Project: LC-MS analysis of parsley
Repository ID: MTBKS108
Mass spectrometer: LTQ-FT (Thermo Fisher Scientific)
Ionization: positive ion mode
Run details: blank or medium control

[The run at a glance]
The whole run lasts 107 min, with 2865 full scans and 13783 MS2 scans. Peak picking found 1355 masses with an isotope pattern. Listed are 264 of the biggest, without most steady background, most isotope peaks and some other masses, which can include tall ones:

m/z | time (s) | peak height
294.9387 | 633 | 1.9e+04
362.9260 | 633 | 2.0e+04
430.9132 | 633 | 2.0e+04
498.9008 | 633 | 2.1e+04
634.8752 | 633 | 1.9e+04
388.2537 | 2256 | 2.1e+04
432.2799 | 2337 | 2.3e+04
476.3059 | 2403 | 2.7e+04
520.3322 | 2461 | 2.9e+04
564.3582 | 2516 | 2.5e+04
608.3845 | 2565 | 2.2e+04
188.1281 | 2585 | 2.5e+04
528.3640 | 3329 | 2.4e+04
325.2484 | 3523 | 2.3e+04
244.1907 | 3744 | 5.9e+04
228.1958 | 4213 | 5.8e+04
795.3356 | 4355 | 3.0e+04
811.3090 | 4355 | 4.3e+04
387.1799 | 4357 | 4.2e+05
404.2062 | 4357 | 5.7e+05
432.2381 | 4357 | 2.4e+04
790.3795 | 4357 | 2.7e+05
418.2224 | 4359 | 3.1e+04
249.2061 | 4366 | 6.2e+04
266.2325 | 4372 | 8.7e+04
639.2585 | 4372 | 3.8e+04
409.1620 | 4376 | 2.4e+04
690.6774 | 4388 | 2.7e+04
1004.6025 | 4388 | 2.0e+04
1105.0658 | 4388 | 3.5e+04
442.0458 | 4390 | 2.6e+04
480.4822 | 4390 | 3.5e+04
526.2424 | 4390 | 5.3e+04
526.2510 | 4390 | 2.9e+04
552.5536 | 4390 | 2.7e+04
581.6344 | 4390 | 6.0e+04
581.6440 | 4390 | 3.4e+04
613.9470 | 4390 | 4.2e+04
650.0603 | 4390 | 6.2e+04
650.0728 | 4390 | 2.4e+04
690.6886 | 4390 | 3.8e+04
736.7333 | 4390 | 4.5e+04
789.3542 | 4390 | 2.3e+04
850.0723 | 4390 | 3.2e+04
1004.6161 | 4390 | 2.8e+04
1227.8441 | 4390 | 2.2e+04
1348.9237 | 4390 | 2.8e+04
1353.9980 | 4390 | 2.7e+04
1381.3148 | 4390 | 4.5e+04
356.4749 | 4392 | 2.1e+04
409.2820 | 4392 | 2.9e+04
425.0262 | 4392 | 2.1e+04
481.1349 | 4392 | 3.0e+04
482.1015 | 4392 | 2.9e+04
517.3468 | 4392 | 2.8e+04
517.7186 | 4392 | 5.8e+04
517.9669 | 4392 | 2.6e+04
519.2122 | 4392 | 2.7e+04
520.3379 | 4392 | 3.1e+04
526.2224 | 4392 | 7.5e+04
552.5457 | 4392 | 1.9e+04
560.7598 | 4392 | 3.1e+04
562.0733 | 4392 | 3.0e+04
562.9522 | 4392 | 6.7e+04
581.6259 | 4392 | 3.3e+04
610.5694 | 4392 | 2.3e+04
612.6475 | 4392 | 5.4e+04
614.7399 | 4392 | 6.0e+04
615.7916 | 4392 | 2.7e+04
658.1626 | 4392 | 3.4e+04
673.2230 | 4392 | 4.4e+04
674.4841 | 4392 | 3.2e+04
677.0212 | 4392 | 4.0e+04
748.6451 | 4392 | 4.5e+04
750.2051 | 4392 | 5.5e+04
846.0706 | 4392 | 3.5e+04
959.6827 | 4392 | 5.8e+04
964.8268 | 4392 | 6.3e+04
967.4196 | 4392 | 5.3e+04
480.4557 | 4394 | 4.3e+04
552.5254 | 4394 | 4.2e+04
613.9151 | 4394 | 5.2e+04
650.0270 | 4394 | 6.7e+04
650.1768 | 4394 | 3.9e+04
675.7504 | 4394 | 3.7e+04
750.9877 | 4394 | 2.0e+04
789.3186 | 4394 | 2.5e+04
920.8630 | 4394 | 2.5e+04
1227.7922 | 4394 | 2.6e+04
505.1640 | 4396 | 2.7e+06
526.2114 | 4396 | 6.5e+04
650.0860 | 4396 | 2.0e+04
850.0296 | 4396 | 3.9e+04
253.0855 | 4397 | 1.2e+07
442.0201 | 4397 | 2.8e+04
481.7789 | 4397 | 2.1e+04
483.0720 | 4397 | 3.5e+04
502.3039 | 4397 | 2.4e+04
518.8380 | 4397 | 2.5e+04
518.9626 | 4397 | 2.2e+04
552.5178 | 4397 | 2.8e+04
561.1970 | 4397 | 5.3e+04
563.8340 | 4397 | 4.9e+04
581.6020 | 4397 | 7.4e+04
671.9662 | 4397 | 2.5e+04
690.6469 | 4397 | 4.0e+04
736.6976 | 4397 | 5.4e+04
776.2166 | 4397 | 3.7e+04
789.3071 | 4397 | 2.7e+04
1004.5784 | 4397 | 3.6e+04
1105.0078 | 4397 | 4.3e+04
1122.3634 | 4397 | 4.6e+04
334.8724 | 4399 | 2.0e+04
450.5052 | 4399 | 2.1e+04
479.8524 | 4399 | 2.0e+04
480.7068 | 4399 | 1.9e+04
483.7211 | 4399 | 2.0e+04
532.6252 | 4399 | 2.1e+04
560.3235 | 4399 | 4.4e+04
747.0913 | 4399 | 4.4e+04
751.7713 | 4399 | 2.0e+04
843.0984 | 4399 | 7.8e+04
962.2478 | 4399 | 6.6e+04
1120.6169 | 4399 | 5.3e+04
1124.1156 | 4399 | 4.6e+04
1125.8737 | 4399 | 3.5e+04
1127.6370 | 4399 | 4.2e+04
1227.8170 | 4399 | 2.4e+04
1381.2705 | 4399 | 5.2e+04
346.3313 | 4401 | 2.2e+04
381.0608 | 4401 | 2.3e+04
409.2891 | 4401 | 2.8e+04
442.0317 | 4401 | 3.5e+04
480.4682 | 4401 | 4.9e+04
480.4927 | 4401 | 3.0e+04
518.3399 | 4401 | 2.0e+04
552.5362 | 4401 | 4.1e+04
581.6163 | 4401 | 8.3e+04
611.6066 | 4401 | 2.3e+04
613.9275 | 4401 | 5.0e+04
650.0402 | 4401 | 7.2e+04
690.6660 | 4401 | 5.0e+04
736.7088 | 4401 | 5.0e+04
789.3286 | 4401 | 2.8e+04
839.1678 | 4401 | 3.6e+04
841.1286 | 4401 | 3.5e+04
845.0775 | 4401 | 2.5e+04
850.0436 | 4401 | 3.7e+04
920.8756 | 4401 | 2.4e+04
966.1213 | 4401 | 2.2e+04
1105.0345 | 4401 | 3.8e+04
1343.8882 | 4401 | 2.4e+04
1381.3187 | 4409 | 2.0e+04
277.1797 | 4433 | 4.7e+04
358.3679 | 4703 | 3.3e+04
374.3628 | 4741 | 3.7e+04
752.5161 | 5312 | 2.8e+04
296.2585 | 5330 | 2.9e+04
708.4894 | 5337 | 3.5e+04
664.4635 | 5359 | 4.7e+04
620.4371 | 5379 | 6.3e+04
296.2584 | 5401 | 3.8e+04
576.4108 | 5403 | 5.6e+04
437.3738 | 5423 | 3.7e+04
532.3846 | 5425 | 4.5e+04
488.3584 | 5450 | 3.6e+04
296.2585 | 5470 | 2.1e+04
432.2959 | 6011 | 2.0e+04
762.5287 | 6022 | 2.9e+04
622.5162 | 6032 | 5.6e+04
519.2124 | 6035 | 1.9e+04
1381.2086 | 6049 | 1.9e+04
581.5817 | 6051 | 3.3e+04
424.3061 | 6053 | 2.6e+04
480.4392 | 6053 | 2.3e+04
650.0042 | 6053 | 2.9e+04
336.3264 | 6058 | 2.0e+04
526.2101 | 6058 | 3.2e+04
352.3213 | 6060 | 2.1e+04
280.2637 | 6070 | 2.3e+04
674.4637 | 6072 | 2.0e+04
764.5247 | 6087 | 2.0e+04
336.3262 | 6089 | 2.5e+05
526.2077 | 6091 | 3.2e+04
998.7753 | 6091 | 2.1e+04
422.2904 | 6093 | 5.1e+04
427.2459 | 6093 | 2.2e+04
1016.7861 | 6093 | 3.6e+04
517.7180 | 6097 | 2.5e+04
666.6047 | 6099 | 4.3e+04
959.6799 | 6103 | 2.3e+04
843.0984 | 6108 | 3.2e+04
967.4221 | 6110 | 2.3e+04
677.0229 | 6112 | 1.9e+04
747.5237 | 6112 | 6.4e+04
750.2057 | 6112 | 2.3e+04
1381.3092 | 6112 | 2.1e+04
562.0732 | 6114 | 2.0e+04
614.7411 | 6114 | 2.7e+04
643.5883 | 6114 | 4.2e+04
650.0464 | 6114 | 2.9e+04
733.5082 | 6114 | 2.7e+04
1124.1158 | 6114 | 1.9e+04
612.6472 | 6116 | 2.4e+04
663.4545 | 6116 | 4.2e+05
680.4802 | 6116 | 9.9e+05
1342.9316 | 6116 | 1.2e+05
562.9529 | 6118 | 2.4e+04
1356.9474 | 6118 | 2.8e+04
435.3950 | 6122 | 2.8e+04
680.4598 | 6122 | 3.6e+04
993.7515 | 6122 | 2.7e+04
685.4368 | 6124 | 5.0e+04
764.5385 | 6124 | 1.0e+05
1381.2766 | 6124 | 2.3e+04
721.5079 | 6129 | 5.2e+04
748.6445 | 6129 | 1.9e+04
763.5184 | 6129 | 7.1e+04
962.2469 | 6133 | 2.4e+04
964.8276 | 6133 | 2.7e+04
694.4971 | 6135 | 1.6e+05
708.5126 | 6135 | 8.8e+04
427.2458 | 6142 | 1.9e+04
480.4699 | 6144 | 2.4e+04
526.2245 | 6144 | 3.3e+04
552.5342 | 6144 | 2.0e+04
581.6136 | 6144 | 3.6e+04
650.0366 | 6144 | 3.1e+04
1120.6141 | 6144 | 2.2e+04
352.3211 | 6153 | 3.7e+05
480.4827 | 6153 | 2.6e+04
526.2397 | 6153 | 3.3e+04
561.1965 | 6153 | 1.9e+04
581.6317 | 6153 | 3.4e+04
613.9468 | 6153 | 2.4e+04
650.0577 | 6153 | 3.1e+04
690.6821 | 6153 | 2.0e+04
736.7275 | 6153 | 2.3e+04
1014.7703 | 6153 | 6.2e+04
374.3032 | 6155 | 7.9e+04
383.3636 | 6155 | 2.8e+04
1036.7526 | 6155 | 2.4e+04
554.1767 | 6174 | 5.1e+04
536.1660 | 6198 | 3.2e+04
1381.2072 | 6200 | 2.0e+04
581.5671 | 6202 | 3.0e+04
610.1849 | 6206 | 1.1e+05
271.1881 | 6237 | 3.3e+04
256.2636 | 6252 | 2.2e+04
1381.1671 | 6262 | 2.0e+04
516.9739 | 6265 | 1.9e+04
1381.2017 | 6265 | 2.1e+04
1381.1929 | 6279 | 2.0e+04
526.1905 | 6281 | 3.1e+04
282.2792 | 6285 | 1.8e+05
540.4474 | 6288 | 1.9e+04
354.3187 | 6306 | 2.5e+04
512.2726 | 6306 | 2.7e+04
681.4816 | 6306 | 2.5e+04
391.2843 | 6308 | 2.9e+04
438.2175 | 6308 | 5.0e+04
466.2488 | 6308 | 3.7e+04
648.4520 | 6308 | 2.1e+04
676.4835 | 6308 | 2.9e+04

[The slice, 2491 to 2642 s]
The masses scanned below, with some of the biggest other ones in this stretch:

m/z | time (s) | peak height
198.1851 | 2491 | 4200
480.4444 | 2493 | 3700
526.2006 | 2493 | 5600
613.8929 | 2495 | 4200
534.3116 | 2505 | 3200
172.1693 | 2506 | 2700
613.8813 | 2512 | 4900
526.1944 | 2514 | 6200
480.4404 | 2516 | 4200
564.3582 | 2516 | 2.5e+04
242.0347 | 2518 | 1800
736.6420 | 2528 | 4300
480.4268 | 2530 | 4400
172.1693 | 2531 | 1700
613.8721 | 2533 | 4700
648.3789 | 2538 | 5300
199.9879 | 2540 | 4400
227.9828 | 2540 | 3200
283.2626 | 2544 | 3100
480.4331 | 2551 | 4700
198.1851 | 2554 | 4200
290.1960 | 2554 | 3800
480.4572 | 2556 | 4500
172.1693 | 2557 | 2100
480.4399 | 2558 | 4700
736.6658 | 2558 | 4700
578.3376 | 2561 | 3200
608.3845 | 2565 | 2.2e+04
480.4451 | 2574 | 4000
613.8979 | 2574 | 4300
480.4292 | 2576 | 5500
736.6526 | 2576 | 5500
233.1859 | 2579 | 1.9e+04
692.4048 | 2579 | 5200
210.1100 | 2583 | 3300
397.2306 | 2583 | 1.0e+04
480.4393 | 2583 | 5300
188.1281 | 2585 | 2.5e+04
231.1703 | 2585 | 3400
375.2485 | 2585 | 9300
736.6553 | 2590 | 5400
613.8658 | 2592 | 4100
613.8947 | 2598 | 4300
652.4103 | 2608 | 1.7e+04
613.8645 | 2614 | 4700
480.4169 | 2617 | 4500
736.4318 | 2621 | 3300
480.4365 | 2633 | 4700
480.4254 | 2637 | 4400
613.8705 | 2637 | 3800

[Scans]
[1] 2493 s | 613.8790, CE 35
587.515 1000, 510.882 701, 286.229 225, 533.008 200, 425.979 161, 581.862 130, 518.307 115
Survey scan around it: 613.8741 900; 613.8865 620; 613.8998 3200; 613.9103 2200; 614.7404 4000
Likely inorganic or metal-containing ion. Estimated probability 0.65. The spectrum may be mixed.

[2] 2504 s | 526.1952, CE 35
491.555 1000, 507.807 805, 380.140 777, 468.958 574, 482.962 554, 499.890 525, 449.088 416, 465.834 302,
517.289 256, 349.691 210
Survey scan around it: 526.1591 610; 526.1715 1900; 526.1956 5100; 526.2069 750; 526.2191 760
Best ion formula, uncertain: C23H33N3O9P+. Some main peaks are unassigned, so the spectrum may be mixed.

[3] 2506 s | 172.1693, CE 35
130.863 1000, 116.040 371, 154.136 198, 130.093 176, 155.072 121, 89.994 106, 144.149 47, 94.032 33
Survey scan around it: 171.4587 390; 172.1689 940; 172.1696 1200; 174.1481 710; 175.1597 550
Best ion formula, uncertain: C10H22NO+. This scan alone may not settle the call. Some main peaks are unassigned, so the spectrum may be mixed. The spectrum may be mixed.

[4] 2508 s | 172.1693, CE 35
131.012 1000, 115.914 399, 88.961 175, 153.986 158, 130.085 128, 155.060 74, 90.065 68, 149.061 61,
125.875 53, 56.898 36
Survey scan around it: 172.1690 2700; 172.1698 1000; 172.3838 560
Best ion formula, uncertain: C10H22NO+. Some main peaks are unassigned, so the spectrum may be mixed.

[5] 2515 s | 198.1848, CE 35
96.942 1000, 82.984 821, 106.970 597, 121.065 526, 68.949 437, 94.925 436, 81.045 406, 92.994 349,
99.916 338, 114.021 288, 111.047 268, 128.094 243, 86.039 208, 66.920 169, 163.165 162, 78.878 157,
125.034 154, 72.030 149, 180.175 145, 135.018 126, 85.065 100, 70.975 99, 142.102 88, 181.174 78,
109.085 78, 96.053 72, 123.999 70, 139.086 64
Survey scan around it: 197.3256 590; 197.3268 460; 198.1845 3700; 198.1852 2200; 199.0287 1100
Mass differences fit H2O to 180.175. No formula scored well. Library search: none.

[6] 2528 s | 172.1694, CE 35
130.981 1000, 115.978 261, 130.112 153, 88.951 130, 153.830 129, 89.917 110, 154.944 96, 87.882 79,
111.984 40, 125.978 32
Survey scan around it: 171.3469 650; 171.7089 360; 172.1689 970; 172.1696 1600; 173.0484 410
Best ion formula, uncertain: C10H22NO+. This scan alone may not settle the call. Some main peaks are unassigned, so the spectrum may be mixed. The spectrum may be mixed.

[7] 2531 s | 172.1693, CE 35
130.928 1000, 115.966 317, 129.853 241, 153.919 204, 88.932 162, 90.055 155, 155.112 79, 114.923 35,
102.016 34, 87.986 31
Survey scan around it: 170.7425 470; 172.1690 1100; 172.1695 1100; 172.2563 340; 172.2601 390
Best ion formula, uncertain: C10H22NO+. Some main peaks are unassigned, so the spectrum may be mixed. The spectrum may be mixed.

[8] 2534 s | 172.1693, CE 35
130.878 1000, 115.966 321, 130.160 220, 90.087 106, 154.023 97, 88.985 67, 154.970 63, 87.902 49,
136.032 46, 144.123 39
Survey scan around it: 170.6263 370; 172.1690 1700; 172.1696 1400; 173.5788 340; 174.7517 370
Mass differences fit C2H2O to 130.160. Best ion formula, uncertain: C10H22NO+. This scan alone may not settle the call. Some main peaks are unassigned, so the spectrum may be mixed.

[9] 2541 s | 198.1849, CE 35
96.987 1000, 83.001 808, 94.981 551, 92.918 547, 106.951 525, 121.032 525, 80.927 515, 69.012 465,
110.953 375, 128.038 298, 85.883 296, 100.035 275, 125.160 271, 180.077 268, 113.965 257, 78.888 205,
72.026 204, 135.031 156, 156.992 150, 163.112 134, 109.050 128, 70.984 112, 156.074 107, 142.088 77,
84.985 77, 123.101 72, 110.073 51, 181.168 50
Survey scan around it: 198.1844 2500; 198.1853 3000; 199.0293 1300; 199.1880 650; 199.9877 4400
Best ion formula, uncertain: C12H24NO+. Some main peaks are unassigned, so the spectrum may be mixed.

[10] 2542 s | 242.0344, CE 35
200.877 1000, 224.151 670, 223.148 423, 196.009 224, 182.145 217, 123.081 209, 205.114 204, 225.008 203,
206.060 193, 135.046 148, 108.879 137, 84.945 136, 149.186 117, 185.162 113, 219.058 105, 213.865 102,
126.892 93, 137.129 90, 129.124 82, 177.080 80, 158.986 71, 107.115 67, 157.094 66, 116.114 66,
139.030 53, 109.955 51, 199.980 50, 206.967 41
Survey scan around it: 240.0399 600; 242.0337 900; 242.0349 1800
Mass differences fit NH3 to 225.008. No formula scored well. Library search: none.

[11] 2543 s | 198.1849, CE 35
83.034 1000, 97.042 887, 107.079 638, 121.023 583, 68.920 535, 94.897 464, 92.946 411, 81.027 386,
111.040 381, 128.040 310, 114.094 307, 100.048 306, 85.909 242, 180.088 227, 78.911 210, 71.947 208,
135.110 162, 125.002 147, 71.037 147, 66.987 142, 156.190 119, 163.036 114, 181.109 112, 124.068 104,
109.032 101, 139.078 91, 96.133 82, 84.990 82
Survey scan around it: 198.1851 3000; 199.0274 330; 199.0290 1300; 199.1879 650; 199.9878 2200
Best ion formula, uncertain: C12H24NO+. Some main peaks are unassigned, so the spectrum may be mixed.

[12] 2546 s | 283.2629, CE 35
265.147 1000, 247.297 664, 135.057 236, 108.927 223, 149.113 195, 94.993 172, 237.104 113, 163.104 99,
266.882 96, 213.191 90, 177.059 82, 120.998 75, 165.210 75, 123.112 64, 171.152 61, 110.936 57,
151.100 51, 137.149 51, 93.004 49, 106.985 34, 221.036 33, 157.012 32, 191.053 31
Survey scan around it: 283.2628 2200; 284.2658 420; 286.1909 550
Best ion formula, uncertain: C18H35O2+. Some main peaks are unassigned, so the spectrum may be mixed.

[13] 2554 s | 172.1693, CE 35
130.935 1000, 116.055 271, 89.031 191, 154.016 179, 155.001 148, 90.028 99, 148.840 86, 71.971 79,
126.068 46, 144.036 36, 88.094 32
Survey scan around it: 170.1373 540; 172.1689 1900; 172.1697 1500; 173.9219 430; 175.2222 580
Best ion formula, uncertain: C10H22NO+. Some main peaks are unassigned, so the spectrum may be mixed.

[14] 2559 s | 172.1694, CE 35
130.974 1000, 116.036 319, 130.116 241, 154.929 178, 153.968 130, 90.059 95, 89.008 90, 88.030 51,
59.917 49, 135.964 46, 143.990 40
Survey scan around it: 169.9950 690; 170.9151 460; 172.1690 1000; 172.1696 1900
Best ion formula, uncertain: C10H22NO+. This scan alone may not settle the call. Some main peaks are unassigned, so the spectrum may be mixed.

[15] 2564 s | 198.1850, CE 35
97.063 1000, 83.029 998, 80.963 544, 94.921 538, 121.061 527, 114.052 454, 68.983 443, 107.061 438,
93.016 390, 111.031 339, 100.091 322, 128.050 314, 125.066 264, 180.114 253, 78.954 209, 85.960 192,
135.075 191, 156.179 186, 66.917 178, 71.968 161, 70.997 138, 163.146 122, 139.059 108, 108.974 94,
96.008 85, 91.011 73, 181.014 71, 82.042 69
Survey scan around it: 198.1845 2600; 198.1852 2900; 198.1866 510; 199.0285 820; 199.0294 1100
Best ion formula, uncertain: C12H24NO+. Some main peaks are unassigned, so the spectrum may be mixed. The spectrum may be mixed.

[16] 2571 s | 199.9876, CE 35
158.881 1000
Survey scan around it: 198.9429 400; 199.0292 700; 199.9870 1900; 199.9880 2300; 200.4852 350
Likely inorganic or metal-containing ion. Estimated probability 0.80.

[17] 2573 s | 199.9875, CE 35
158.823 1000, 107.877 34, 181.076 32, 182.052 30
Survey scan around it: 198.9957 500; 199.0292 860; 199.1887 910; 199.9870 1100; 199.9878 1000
Likely inorganic or metal-containing ion. This scan alone may not settle the call. Estimated probability 0.78. The spectrum may be mixed.

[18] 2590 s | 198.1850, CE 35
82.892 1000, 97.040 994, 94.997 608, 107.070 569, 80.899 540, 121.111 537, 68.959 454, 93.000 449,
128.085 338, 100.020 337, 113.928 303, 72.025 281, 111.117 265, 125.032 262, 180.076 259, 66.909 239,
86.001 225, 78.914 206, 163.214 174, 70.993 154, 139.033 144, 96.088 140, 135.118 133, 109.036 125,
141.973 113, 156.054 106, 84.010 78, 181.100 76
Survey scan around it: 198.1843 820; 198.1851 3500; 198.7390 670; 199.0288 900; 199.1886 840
No formula scored well. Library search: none.

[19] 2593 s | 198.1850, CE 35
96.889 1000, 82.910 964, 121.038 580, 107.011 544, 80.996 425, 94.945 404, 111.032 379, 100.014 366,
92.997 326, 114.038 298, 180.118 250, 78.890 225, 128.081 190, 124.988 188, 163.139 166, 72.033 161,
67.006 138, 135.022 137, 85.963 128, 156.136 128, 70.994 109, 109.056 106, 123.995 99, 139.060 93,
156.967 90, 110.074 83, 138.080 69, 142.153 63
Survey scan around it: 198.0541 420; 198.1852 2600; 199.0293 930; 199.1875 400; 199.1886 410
Best ion formula, uncertain: C12H24NO+. Some main peaks are unassigned, so the spectrum may be mixed.

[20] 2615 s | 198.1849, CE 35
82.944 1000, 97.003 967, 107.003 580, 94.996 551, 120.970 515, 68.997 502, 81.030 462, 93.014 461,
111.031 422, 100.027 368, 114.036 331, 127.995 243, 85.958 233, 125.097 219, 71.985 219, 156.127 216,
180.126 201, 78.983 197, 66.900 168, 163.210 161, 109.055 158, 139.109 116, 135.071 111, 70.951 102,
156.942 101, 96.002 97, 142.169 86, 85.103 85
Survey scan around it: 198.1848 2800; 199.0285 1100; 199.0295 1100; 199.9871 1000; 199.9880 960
Best ion formula, uncertain: C12H24NO+. Some main peaks are unassigned, so the spectrum may be mixed.

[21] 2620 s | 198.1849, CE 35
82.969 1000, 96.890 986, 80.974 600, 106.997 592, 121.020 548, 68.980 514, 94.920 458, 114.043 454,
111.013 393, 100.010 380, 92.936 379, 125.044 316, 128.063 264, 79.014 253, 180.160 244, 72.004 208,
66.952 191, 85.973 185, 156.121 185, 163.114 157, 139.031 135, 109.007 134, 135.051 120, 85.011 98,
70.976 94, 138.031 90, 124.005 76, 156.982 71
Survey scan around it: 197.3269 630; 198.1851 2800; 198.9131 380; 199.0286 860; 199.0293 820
Best ion formula, uncertain: C12H24NO+. Some main peaks are unassigned, so the spectrum may be mixed.

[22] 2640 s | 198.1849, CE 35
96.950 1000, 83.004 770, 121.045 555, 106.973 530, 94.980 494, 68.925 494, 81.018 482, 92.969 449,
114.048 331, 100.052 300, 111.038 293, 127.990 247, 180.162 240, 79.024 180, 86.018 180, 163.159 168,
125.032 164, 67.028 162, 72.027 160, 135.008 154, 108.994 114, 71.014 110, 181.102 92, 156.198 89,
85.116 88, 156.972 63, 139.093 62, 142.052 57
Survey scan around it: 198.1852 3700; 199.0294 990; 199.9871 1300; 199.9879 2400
Best ion formula, uncertain: C12H24NO+. Some main peaks are unassigned, so the spectrum may be mixed.

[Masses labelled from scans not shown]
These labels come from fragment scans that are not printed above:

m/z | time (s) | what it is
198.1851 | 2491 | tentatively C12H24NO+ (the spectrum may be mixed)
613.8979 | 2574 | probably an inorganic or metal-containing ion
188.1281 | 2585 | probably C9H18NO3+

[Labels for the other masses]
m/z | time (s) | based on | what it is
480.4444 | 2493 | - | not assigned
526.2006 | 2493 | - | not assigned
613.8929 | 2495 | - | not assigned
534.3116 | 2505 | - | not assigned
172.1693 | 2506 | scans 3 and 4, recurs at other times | tentatively C10H22NO+ (the spectrum may be mixed) (perhaps background, or a peak's tail)
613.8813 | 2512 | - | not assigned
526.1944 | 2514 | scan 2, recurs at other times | tentatively C23H33N3O9P+ (the spectrum may be mixed) (perhaps background, or a peak's tail)
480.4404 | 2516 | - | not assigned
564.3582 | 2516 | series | probably an ethoxylated polymer, one of a series 44.026 Da apart in neutral mass
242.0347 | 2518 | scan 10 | not assigned
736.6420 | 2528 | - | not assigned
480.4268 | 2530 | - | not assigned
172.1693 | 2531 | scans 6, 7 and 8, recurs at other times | tentatively C10H22NO+ (the spectrum may be mixed) (perhaps background, or a peak's tail)
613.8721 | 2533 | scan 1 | probably an inorganic or metal-containing ion
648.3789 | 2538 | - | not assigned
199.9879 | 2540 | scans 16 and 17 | probably an inorganic or metal-containing ion
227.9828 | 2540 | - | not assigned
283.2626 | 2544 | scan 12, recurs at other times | tentatively C18H35O2+ (the spectrum may be mixed) (perhaps background, or a peak's tail)
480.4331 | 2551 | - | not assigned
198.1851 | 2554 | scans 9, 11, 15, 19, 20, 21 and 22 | tentatively C12H24NO+ (the spectrum may be mixed)
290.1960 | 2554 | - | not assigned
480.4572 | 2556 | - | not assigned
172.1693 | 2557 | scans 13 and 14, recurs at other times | tentatively C10H22NO+ (the spectrum may be mixed) (perhaps background, or a peak's tail)
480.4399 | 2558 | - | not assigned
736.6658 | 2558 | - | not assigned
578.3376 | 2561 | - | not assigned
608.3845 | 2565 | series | probably an ethoxylated polymer, one of a series 44.026 Da apart in neutral mass
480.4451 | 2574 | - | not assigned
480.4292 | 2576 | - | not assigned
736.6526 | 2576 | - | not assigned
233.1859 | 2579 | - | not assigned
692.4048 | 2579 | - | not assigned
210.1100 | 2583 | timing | probably [M+Na]+ of the molecule that gives 188.1281 (C9H17NO3)
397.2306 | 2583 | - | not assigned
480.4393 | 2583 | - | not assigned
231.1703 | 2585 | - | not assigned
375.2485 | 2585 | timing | probably [2M+H]+ of the molecule that gives 188.1281 (C9H17NO3)
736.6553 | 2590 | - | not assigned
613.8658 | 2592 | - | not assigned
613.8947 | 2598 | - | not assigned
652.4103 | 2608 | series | probably an ethoxylated polymer, one of a series 44.026 Da apart in neutral mass
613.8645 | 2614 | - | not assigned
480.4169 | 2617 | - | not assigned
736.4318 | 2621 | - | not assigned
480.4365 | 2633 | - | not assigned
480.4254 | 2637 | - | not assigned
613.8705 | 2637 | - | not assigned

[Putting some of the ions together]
- At 2585 s, 3 masses probably come from one molecule, C9H17NO3: 188.1281 [M+H]+, 210.1100 [M+Na]+ and 375.2485 [2M+H]+.